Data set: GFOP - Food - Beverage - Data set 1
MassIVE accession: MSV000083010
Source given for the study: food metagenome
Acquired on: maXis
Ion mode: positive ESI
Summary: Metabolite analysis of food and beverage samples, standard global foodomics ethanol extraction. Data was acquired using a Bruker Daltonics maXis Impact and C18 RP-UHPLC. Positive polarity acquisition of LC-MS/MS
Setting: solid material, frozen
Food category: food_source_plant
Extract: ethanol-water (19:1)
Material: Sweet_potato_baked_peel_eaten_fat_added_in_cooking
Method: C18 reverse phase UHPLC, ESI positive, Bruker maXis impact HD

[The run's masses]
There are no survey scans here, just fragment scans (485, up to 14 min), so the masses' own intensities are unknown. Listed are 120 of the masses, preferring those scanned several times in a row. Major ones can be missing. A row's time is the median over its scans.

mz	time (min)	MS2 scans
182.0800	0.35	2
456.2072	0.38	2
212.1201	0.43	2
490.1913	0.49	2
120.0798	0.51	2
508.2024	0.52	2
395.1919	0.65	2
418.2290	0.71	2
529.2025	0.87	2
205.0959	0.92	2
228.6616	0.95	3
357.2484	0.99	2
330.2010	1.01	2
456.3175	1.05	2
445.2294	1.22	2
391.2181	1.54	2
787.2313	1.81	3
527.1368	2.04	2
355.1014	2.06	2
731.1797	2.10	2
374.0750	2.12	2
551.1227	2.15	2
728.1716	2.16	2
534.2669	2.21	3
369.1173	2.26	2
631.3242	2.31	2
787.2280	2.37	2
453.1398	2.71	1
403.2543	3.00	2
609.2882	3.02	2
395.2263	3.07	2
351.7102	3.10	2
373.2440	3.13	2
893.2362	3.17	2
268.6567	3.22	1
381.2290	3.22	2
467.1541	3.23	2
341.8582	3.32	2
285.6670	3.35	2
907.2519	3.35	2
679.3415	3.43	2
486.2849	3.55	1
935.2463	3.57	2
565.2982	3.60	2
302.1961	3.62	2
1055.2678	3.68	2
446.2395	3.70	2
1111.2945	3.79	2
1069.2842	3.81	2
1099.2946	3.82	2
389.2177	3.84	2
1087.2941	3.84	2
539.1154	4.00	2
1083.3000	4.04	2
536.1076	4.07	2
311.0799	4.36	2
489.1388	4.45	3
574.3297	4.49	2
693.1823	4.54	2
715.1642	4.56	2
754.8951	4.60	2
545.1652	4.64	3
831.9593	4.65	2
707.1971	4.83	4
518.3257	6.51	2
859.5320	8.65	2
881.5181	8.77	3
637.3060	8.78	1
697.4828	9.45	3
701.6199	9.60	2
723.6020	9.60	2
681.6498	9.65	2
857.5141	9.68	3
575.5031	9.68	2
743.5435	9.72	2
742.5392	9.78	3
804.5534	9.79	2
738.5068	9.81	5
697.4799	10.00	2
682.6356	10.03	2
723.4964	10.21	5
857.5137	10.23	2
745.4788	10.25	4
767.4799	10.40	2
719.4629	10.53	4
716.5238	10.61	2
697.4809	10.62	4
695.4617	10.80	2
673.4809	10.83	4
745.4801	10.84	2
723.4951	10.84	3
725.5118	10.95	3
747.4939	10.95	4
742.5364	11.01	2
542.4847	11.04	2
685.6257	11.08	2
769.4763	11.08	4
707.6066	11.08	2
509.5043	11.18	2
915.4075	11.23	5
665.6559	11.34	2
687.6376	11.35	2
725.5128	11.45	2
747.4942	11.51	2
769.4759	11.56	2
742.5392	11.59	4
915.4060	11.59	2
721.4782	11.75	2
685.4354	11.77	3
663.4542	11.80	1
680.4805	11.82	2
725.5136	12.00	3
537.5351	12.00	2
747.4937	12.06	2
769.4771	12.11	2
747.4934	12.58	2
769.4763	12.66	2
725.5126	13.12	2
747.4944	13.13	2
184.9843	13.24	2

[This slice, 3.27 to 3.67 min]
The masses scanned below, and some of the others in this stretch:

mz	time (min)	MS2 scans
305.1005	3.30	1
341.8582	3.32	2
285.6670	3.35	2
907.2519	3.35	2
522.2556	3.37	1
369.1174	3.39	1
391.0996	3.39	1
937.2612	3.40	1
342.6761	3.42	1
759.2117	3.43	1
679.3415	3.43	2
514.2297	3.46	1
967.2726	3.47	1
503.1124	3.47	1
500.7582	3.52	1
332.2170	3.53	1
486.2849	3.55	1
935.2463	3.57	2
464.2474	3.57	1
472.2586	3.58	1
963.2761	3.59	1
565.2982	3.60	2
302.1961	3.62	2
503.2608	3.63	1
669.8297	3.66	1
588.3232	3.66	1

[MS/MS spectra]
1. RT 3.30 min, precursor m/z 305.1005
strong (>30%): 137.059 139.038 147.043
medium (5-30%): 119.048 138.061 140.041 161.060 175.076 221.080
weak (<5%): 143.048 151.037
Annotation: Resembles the [M+H]+ spectrum of 3`,4,4`,5,7-Pentahydroxyflavan (Oc1cc(O)c2c(c1)OC(c1ccc(O)c(O)c1)CC2O, m/z 291.0863); the precursor differs by +CH2. Formula C16H16O6, [M+H]+. Suggests one more CH2 (methylated form or homolog). The scaffold is a hypothesis.
Peak formulas, by exact mass: 119.048 C8H7O+; 137.059 C8H9O2+; 139.038 C7H7O3+; 143.048 C10H7O+; 147.043 C9H7O2+; 151.037 C8H7O3+; 161.060 C10H9O2+; 221.080 C12H13O4+ (loss of C4H4O2)

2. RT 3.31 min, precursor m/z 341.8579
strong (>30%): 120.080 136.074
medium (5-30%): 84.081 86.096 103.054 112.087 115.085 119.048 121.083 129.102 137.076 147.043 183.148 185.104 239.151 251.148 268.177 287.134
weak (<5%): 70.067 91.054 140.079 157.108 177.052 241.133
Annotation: By mass alone: 129.102 C6H13N2O+, 115.085 C5H11N2O+, 103.054 C8H7+, 86.096 C5H12N+, 84.081 C5H10N+. No formula scored well. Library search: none.

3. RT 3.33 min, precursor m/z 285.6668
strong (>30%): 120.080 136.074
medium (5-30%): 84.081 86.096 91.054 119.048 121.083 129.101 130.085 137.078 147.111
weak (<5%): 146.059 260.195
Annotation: By mass alone: 84.081 C5H10N+. No formula scored well. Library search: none.

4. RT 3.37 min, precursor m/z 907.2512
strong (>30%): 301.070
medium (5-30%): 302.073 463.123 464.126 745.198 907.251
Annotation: Ion C41H47O23+, likely [M]+ of C41H47O23; structure open. Likely class: Flavonoids.
Ranked candidates for C41H47O23 [M]+: 0.19 Peonidin 3-p-hydroxybenzoyl sophoroside-5-glucoside, COc1cc(-c2[o+]c3cc(O)cc(OC4OC(CO)C(O)C(O)C4O)c3cc2OC2OC(COC(=O)c3ccc(O)cc3)C(O)C(O)C2OC2OC(CO)C(O)C(O)C2O)ccc1O; 0.81 other
Peak formulas, by exact mass: 301.070 C16H13O6+; 907.251 C41H47O23+ precursor

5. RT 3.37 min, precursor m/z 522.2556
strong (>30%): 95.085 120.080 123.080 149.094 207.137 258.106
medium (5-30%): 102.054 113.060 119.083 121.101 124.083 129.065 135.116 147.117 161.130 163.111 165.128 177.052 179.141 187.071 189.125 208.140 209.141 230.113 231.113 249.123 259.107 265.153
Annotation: By mass alone: 165.128 C11H17O+, 147.117 C11H15+, 135.116 C10H15+, 121.101 C9H13+, 120.080 C8H10N+, 102.054 C4H8NO2+, 95.085 C7H11+. No formula scored well. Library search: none.

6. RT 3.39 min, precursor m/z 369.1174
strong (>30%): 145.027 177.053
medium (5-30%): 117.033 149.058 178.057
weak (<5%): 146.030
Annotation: Putatively 4-Feruloylquinic acid (C17H20O9, [M+H]+): COc1cc(C=CC(=O)OC2C(O)CC(O)(C(=O)O)CC2O)ccc1O Could also be 3-O-Feruloylquinic acid (COc1cc(C=CC(=O)OC2CC(O)(C(=O)O)CC(O)C2O)ccc1O). Belongs to Organic oxygen compounds > Organooxygen compounds.
Peak formulas, by exact mass: 117.033 C8H5O+; 145.027 C9H5O2+; 149.058 C9H9O2+; 177.053 C10H9O3+

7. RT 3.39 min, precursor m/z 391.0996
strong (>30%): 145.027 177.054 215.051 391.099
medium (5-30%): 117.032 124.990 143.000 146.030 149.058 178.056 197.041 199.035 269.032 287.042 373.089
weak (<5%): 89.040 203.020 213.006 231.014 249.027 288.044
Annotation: Elutes with scan 6, and the two masses fit one molecule, C17H20O9, as [M+H]+ there and [M+Na]+ here. From this scan alone: [M+Na]+ of C17H20O9. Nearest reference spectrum 3-O-Feruloylquinic acid, COc1cc(C=CC(=O)OC2CC(O)(C(=O)O)CC(O)C2O)ccc1O; the fit is partial, so an isomer is as likely. The isomer 4-Feruloylquinic acid (COc1cc(C=CC(=O)OC2C(O)CC(O)(C(=O)O)CC2O)ccc1O) fits about as well. Class: Organooxygen compounds.
Peak formulas, by exact mass: 117.032 C8H5O+; 145.027 C9H5O2+; 177.054 C10H9O3+; 197.041 C7H10NaO5+; 199.035 C10H8NaO3+; 215.051 C7H12NaO6+; 373.089 C17H18NaO8+ (loss of H2O); 391.099 C17H20NaO9+ precursor

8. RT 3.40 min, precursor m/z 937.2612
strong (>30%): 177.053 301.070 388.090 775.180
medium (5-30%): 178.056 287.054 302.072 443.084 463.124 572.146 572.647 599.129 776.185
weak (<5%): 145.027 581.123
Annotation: Best ion formula, uncertain: C42H49O24+.
Peak formulas, by exact mass: 145.027 C9H5O2+; 177.053 C10H9O3+; 287.054 C15H11O6+; 301.070 C16H13O6+; 581.123 C29H25O13+; 599.129 C18H31O22+; 775.180 C39H35O17+

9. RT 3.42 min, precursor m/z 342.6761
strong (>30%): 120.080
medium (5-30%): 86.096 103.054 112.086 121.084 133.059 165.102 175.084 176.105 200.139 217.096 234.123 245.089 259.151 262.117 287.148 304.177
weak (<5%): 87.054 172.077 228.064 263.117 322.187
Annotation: By mass alone: 103.054 C8H7+, 86.096 C5H12N+. No formula scored well. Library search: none.

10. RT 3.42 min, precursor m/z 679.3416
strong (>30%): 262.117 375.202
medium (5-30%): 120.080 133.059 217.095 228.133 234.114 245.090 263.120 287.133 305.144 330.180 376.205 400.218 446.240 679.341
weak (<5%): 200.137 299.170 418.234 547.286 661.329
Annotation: Ion C30H47N8O10+, likely [M+H]+ of C30H46N8O10; structure open. Likely class: Carboxylic acids and derivatives.
Ranked candidates for C30H46N8O10 [M+H]+: 0.13 CC(C)CC(NC(=O)C(CC(N)=O)NC(=O)C(N)Cc1ccccc1)C(=O)NC(C)C(=O)NC(C(=O)NC(CC(N)=O)C(=O)O)C(C)O (in silico); 0.87 other
Peak formulas, by exact mass: 120.080 C8H10N+; 133.059 C4H9N2O3+; 200.137 C9H18N3O2+; 228.133 C10H18N3O3+; 245.090 C13H13N2O3+; 262.117 C13H16N3O3+; 661.329 C30H45N8O9+ (loss of H2O); 679.341 C30H47N8O10+ precursor

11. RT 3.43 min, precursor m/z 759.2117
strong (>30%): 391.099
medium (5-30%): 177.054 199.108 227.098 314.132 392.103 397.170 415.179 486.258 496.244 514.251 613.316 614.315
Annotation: Elutes with scan 6, and the two masses fit one molecule, C17H20O9, as [M+H]+ there and [2M+Na]+ here. So this ion is probably C34H40NaO18+.
Peak formulas, by exact mass: 177.054 C10H9O3+; 199.108 C12H16NaO+; 397.170 C16H29O11+; 415.179 C16H31O12+

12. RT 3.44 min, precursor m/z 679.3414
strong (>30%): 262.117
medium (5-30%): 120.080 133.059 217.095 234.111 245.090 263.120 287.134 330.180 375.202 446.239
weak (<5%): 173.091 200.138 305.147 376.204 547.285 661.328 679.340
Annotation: Ion C30H47N8O10+, likely [M+H]+ of C30H46N8O10; structure open. Likely class: Carboxylic acids and derivatives.
Ranked candidates for C30H46N8O10 [M+H]+: 0.13 CC(C)CC(NC(=O)C(CC(N)=O)NC(=O)C(N)Cc1ccccc1)C(=O)NC(C)C(=O)NC(C(=O)NC(CC(N)=O)C(=O)O)C(C)O (in silico); 0.87 other
Peak formulas, by exact mass: 120.080 C8H10N+; 133.059 C4H9N2O3+; 173.091 C7H13N2O3+; 200.138 C9H18N3O2+; 234.111 C13H16NO3+; 245.090 C13H13N2O3+; 262.117 C13H16N3O3+; 547.285 C26H39N6O7+; 661.328 C30H45N8O9+ (loss of H2O); 679.340 C30H47N8O10+ precursor

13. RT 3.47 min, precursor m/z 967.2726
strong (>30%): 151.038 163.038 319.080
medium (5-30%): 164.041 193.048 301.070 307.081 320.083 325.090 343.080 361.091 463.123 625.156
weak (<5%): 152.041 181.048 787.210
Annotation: Best ion formula, uncertain: C43H51O25+.
Peak formulas, by exact mass: 151.038 C8H7O3+; 163.038 C9H7O3+; 181.048 C9H9O4+; 193.048 C10H9O4+; 301.070 C16H13O6+; 307.081 C15H15O7+; 319.080 C16H15O7+; 325.090 C15H17O8+; 343.080 C18H15O7+; 361.091 C18H17O8+

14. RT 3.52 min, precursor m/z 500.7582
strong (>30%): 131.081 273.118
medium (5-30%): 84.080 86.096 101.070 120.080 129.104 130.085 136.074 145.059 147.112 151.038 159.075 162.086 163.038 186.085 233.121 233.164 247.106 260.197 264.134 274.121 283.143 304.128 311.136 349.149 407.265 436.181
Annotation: By mass alone: 120.080 C8H10N+, 101.070 C4H9N2O+, 86.096 C5H12N+, 84.080 C5H10N+. No formula scored well. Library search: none.

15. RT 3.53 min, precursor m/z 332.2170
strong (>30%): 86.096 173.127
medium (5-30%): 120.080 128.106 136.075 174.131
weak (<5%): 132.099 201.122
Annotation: Ion C15H30N3O5+, likely [M+H]+ of C15H29N3O5; structure open. Likely class: Carboxylic acids and derivatives.
Ranked candidates for C15H29N3O5 [M+H]+: 0.16 Ser-Ile-Ile, CCC(C)C(NC(=O)C(NC(=O)C(N)CO)C(C)CC)C(=O)O; 0.10 Ser-Ile-Leu, CCC(C)C(NC(=O)C(N)CO)C(=O)NC(CC(C)C)C(=O)O; 0.04 Ser-Leu-Leu, CC(C)CC(NC(=O)C(CC(C)C)NC(=O)C(N)CO)C(=O)O; 0.04 Ser-Leu-Ile, CCC(C)C(NC(=O)C(CC(C)C)NC(=O)C(N)CO)C(=O)O; 0.66 other
Peak formulas, by exact mass: 86.096 C5H12N+; 120.080 C8H10N+; 128.106 C7H14NO+; 136.075 C8H10NO+; 173.127 C8H17N2O2+; 201.122 C9H17N2O3+

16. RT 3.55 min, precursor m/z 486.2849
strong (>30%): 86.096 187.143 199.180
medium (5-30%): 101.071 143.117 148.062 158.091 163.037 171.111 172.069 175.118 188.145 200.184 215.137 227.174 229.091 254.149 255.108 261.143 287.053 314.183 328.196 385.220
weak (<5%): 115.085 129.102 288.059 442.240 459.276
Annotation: By mass alone: 101.071 C4H9N2O+, 86.096 C5H12N+. No formula scored well. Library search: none.

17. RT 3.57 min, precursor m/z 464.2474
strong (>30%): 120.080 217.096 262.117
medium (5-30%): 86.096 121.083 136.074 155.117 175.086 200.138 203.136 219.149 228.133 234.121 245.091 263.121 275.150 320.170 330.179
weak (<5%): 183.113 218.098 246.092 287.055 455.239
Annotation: Ion C22H34N5O6+, likely [M+H]+ of C22H33N5O6; structure open. Likely class: Polypeptides.
Ranked candidates for C22H33N5O6 [M+H]+: 0.10 CC(C)CC(NC(=O)C(CC(N)=O)NC(=O)C(N)Cc1ccccc1)C(=O)NC(C)C(=O)O (in silico); 0.03 CCC(C)C(NC(=O)C(CC(N)=O)NC(=O)C(N)Cc1ccccc1)C(=O)NC(C)C(=O)O (in silico); 0.87 other
Peak formulas, by exact mass: 86.096 C5H12N+; 120.080 C8H10N+; 136.074 C8H10NO+; 155.117 C8H15N2O+; 175.086 C10H11N2O+; 183.113 C9H15N2O2+; 200.138 C9H18N3O2+; 217.096 C12H13N2O2+; 219.149 C13H19N2O+; 228.133 C10H18N3O3+; 234.121 C12H16N3O2+; 245.091 C13H13N2O3+; 262.117 C13H16N3O3+; 275.150 C14H19N4O2+; 320.170 C15H22N5O3+; 330.179 C18H24N3O3+

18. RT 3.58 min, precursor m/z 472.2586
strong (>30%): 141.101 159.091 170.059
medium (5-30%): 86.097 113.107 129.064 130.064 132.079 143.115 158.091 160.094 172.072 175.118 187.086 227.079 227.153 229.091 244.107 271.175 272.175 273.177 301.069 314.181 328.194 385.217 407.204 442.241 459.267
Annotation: By mass alone: 130.064 C9H8N+, 113.107 C6H13N2+, 86.097 C5H12N+. No formula scored well. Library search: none.

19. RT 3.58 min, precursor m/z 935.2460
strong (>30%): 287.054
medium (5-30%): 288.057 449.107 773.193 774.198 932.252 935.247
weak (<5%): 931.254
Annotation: [M]+ of C42H47O24; a weak lead is Cyanidin 3-(caffeoyl-sophoroside) 5-glucoside, O=C(C=Cc1ccc(O)c(O)c1)OCC1OC(OC2C(Oc3cc4c(OC5OC(CO)C(O)C(O)C5O)cc(O)cc4[o+]c3-c3ccc(O)c(O)c3)OC(CO)C(O)C2O)C(O)C(O)C1O or something close to it. Likely class: Flavonoids.
Ranked candidates for C42H47O24 [M]+: 0.28 Cyanidin 3-(caffeoyl-sophoroside) 5-glucoside, O=C(C=Cc1ccc(O)c(O)c1)OCC1OC(OC2C(Oc3cc4c(OC5OC(CO)C(O)C(O)C5O)cc(O)cc4[o+]c3-c3ccc(O)c(O)c3)OC(CO)C(O)C2O)C(O)C(O)C1O; 0.27 Cyanidin 3-(6''-caffeylsophoroside)-5-glucoside, O=C(C=Cc1ccc(O)c(O)c1)OCC1OC(Oc2cc3c(OC4OC(CO)C(O)C(O)C4O)cc(O)cc3[o+]c2-c2ccc(O)c(O)c2)C(OC2OC(CO)C(O)C(O)C2O)C(O)C1O; 0.45 other
Peak formulas, by exact mass: 287.054 C15H11O6+; 935.247 C42H47O24+ precursor

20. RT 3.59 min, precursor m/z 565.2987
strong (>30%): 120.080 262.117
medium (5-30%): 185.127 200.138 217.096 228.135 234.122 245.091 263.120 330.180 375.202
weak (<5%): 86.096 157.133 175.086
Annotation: Ion C26H41N6O8+, likely [M+H]+ of C26H40N6O8; structure open. Likely class: Polypeptides. This scan alone may not settle the call.
Ranked candidates for C26H40N6O8 [M+H]+: 0.12 CC(C)CC(NC(=O)CNC(=O)C(N)C(C)C)C(=O)NC(CC(N)=O)C(=O)NC(Cc1ccc(O)cc1)C(=O)O (in silico); 0.88 other
Peak formulas, by exact mass: 86.096 C5H12N+; 120.080 C8H10N+; 157.133 C8H17N2O+; 175.086 C10H11N2O+; 185.127 C9H17N2O2+; 200.138 C9H18N3O2+; 217.096 C12H13N2O2+; 234.122 C12H16N3O2+; 245.091 C13H13N2O3+; 262.117 C13H16N3O3+

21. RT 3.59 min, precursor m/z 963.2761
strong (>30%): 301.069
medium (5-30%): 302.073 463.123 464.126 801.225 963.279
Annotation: [M]+ of C44H51O24; a weak lead is COc1cc(C=CC(=O)OC2C(O)C(COC3OC(C)C(O)C(O)C3O)OC(Oc3cc4c(OC5OC(CO)C(O)C(O)C5O)cc(O)cc4[o+]c3-c3cc(O)c(O)c(OC)c3)C2O)ccc1O or something close to it. Likely class: Flavonoids.
Peak formulas, by exact mass: 301.069 C16H13O6+; 963.279 C44H51O24+ precursor

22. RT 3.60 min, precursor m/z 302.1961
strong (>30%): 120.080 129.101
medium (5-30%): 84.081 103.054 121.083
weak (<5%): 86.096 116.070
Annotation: Ion C15H28NO5+, likely [M+H]+ of C15H27NO5; structure open. This scan alone may not settle the call.
Peak formulas, by exact mass: 84.081 C5H10N+; 86.096 C5H12N+; 103.054 C8H7+; 116.070 C5H10NO2+; 120.080 C8H10N+

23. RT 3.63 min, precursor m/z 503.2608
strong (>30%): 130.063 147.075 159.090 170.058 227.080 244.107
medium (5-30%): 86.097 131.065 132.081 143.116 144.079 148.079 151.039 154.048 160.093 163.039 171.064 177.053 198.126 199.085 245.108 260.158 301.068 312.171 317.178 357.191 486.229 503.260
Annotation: Ion C24H35N6O6+, likely [M+H]+ of C24H34N6O6; structure open. Likely class: Polypeptides.
Ranked candidates for C24H34N6O6 [M+H]+: 0.11 CC(C)CC(NC(=O)CNC(=O)C(N)Cc1c[nH]c2ccccc12)C(=O)NC(CCC(N)=O)C(=O)O (in silico); 0.04 CCC(C)C(NC(=O)CNC(=O)C(N)Cc1c[nH]c2ccccc12)C(=O)NC(CCC(N)=O)C(=O)O (in silico); 0.85 other
Peak formulas, by exact mass: 86.097 C5H12N+; 132.081 C9H10N+; 143.116 C7H15N2O+; 144.079 C10H10N+; 147.075 C5H11N2O3+; 151.039 C8H7O3+; 154.048 C7H8NO3+; 159.090 C10H11N2+; 163.039 C9H7O3+; 170.058 C11H8NO+; 177.053 C10H9O3+; 198.126 C14H16N+; 199.085 C12H11N2O+; 227.080 C13H11N2O2+; 244.107 C13H14N3O2+; 260.158 C11H22N3O4+; 317.178 C13H25N4O5+; 357.191 C19H25N4O3+; 486.229 C24H32N5O6+ (loss of NH3); 503.260 C24H35N6O6+ precursor

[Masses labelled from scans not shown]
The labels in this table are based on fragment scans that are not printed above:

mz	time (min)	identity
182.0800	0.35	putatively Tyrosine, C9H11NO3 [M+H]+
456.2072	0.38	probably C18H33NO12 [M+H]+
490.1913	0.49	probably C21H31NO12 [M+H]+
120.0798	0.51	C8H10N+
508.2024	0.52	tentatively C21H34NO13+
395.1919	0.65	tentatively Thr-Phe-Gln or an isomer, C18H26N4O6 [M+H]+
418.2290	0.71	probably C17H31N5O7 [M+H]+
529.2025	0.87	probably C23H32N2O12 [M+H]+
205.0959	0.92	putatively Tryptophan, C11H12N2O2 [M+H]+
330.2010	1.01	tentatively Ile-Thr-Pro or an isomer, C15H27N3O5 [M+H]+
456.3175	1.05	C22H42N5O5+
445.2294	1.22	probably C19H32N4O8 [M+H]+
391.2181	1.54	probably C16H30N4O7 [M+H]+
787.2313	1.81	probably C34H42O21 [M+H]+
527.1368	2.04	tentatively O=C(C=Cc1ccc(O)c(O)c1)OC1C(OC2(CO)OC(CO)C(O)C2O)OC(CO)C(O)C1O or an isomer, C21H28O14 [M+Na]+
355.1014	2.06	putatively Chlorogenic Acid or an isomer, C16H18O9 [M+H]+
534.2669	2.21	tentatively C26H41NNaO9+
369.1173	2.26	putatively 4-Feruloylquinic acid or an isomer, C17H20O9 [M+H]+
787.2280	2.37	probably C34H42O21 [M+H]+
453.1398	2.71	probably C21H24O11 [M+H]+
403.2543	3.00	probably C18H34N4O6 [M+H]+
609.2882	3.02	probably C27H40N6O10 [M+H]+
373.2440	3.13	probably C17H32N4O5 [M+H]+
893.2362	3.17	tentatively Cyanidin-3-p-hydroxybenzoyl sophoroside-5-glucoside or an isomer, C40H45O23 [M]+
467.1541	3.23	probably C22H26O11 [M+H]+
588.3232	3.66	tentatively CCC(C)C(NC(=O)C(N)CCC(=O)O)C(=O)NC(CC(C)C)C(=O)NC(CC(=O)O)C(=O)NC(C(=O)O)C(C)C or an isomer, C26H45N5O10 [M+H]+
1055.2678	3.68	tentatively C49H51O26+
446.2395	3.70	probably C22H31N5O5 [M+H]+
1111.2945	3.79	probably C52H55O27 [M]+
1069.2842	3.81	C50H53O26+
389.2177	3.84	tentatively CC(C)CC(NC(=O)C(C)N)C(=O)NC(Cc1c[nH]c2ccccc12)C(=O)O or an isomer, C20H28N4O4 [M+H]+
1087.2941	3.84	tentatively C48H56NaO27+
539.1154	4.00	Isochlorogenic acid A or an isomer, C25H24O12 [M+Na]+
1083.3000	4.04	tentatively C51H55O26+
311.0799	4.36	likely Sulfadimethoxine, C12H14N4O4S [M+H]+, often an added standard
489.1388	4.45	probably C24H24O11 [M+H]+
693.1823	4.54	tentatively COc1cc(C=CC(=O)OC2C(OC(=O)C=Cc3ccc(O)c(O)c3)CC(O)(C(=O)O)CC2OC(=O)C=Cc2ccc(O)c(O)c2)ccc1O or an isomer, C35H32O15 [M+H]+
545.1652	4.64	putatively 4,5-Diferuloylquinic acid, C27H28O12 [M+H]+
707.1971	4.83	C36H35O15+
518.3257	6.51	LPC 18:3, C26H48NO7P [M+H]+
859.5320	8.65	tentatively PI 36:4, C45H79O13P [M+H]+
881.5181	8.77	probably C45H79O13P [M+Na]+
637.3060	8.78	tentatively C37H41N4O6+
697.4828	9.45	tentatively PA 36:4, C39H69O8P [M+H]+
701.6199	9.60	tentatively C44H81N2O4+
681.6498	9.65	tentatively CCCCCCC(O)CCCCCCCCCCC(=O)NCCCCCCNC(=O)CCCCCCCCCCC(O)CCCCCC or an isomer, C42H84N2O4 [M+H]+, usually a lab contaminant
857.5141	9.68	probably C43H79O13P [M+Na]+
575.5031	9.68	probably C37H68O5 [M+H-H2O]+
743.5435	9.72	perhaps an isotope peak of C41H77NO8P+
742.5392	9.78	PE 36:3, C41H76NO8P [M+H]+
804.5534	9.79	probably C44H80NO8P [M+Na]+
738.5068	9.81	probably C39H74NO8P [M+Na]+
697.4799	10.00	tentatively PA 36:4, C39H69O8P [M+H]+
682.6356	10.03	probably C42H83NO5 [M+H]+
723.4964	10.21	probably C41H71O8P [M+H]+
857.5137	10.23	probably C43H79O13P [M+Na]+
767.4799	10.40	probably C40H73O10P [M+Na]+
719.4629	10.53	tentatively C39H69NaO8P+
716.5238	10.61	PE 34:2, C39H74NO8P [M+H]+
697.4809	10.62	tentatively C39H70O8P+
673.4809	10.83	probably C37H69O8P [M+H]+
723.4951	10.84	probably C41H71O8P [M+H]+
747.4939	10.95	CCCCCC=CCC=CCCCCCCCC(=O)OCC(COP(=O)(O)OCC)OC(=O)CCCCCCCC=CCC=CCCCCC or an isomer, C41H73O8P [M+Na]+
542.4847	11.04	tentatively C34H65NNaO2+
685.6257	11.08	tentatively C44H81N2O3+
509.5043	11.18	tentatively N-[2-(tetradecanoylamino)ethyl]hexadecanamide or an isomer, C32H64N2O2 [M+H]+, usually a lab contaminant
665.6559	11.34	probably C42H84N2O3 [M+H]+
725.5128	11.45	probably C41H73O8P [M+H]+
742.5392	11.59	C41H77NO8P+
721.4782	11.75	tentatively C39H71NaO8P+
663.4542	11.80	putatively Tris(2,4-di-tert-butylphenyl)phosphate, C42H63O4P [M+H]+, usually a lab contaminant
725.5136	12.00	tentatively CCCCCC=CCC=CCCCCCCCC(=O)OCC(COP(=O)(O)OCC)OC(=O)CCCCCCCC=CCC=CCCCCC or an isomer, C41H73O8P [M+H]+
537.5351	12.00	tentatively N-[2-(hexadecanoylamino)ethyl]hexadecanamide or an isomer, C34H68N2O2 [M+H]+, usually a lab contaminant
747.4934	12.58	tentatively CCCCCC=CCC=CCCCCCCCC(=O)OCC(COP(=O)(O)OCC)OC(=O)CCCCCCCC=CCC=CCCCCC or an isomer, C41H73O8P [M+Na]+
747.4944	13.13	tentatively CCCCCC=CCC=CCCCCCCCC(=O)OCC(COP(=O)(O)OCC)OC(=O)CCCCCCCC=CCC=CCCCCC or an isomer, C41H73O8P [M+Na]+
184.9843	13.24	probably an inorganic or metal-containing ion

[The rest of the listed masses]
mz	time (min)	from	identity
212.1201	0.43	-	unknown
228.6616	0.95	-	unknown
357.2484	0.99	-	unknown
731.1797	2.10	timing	probably [2M+Na]+ of the molecule that gives 355.1014 (putatively Chlorogenic Acid or an isomer)
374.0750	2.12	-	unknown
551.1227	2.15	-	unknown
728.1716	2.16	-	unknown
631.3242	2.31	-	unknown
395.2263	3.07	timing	probably [M+Na]+ of the molecule that gives 373.2440 (C17H32N4O5)
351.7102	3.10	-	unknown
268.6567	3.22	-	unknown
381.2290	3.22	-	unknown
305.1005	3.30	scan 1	probably C16H16O6 [M+H]+
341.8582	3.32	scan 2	unknown
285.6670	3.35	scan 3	unknown
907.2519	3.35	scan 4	probably C41H47O23 [M]+
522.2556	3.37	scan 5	unknown
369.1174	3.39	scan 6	putatively 4-Feruloylquinic acid or an isomer, C17H20O9 [M+H]+
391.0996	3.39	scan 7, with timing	tentatively 3-O-Feruloylquinic acid or an isomer, C17H20O9 [M+Na]+, though it may just be [M+Na]+ of the molecule that gives 369.1174 (putatively 4-Feruloylquinic acid or an isomer)
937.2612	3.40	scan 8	tentatively C42H49O24+
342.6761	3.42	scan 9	unknown
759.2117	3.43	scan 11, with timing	probably [2M+Na]+ of the molecule that gives 369.1174 (putatively 4-Feruloylquinic acid or an isomer)
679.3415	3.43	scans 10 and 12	probably C30H46N8O10 [M+H]+
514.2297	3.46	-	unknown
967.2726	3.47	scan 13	tentatively C43H51O25+
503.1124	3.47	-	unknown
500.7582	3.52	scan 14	unknown
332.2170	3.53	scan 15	probably C15H29N3O5 [M+H]+
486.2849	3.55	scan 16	unknown
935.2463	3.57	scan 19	tentatively Cyanidin 3-(caffeoyl-sophoroside) 5-glucoside or an isomer, C42H47O24 [M]+
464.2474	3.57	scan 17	probably C22H33N5O6 [M+H]+
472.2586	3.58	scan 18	unknown
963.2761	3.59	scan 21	tentatively COc1cc(C=CC(=O)OC2C(O)C(COC3OC(C)C(O)C(O)C3O)OC(Oc3cc4c(OC5OC(CO)C(O)C(O)C5O)cc(O)cc4[o+]c3-c3cc(O)c(O)c(OC)c3)C2O)ccc1O or an isomer, C44H51O24 [M]+
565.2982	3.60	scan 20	probably C26H40N6O8 [M+H]+
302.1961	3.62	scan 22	probably C15H27NO5 [M+H]+
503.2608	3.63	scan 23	probably C24H34N6O6 [M+H]+
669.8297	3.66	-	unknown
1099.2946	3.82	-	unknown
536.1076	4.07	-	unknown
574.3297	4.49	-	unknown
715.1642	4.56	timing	probably [M+Na]+ of the molecule that gives 693.1823 (C35H32O15)
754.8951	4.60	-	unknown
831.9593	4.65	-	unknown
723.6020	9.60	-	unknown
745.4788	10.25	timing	probably [M+Na]+ of the molecule that gives 723.4964 (C41H71O8P)
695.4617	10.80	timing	probably [M+Na]+ of the molecule that gives 673.4809 (C37H69O8P)
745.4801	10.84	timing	probably [M+Na]+ of the molecule that gives 723.4951 (C41H71O8P)
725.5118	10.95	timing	probably [M+H]+ of the molecule that gives 747.4939 (C41H73O8P)
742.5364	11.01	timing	probably [M+NH4]+ of the molecule that gives 747.4939 (C41H73O8P)
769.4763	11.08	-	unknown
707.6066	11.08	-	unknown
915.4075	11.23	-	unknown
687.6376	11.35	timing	probably [M+Na]+ of the molecule that gives 665.6559 (C42H84N2O3)
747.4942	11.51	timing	probably [M+Na]+ of the molecule that gives 725.5128 (C41H73O8P)
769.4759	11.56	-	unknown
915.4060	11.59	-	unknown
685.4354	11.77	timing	probably [M+Na]+ of the molecule that gives 663.4542 (putatively Tris(2,4-di-tert-butylphenyl)phosphate), usually a lab contaminant
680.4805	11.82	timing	probably [M+NH4]+ of the molecule that gives 663.4542 (putatively Tris(2,4-di-tert-butylphenyl)phosphate), usually a lab contaminant
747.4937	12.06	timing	probably [M+Na]+ of the molecule that gives 725.5136 (C41H73O8P)
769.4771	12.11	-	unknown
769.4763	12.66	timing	probably [M+2Na-H]+ of the molecule that gives 747.4934 (C41H73O8P)
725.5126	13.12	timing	probably [M+H]+ of the molecule that gives 747.4944 (C41H73O8P)

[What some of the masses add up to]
- At 2.06 min, 2 masses probably come from one molecule, putatively Chlorogenic Acid or an isomer (C16H18O9): 355.1014 [M+H]+ and 731.1797 [2M+Na]+.
- At 3.13 min, 2 masses probably come from one molecule, C17H32N4O5: 373.2440 [M+H]+ and 395.2263 [M+Na]+.
- At 3.39 min, 2 masses probably come from one molecule, putatively 4-Feruloylquinic acid or an isomer (C17H20O9): 369.1174 [M+H]+ and 759.2117 [2M+Na]+.
- At 4.54 min, 2 masses probably come from one molecule, tentatively COc1cc(C=CC(=O)OC2C(OC(=O)C=Cc3ccc(O)c(O)c3)CC(O)(C(=O)O)CC2OC(=O)C=Cc2ccc(O)c(O)c2)ccc1O or an isomer (C35H32O15): 693.1823 [M+H]+ and 715.1642 [M+Na]+.
- At 10.21 min, 2 masses probably come from one molecule, C41H71O8P: 723.4964 [M+H]+ and 745.4788 [M+Na]+.
- At 10.83 min, 2 masses probably come from one molecule, C37H69O8P: 673.4809 [M+H]+ and 695.4617 [M+Na]+.
- At 10.84 min, 2 masses probably come from one molecule, C41H71O8P: 723.4951 [M+H]+ and 745.4801 [M+Na]+.
- At 10.95 min, 3 masses probably come from one molecule, CCCCCC=CCC=CCCCCCCCC(=O)OCC(COP(=O)(O)OCC)OC(=O)CCCCCCCC=CCC=CCCCCC or an isomer (C41H73O8P): 747.4939 [M+Na]+, 725.5118 [M+H]+ and 742.5364 [M+NH4]+.
- At 11.34 min, 2 masses probably come from one molecule, C42H84N2O3: 665.6559 [M+H]+ and 687.6376 [M+Na]+.
- At 11.45 min, 2 masses probably come from one molecule, C41H73O8P: 725.5128 [M+H]+ and 747.4942 [M+Na]+.
- At 11.80 min, 3 masses probably come from one molecule, putatively Tris(2,4-di-tert-butylphenyl)phosphate (C42H63O4P), usually a lab contaminant: 663.4542 [M+H]+, 685.4354 [M+Na]+ and 680.4805 [M+NH4]+.
- At 12.00 min, 2 masses probably come from one molecule, tentatively CCCCCC=CCC=CCCCCCCCC(=O)OCC(COP(=O)(O)OCC)OC(=O)CCCCCCCC=CCC=CCCCCC or an isomer (C41H73O8P): 725.5136 [M+H]+ and 747.4937 [M+Na]+.
- At 12.58 min, 2 masses probably come from one molecule, tentatively CCCCCC=CCC=CCCCCCCCC(=O)OCC(COP(=O)(O)OCC)OC(=O)CCCCCCCC=CCC=CCCCCC or an isomer (C41H73O8P): 747.4934 [M+Na]+ and 769.4763 [M+2Na-H]+.
- At 13.13 min, 2 masses probably come from one molecule, tentatively CCCCCC=CCC=CCCCCCCCC(=O)OCC(COP(=O)(O)OCC)OC(=O)CCCCCCCC=CCC=CCCCCC or an isomer (C41H73O8P): 747.4944 [M+Na]+ and 725.5126 [M+H]+.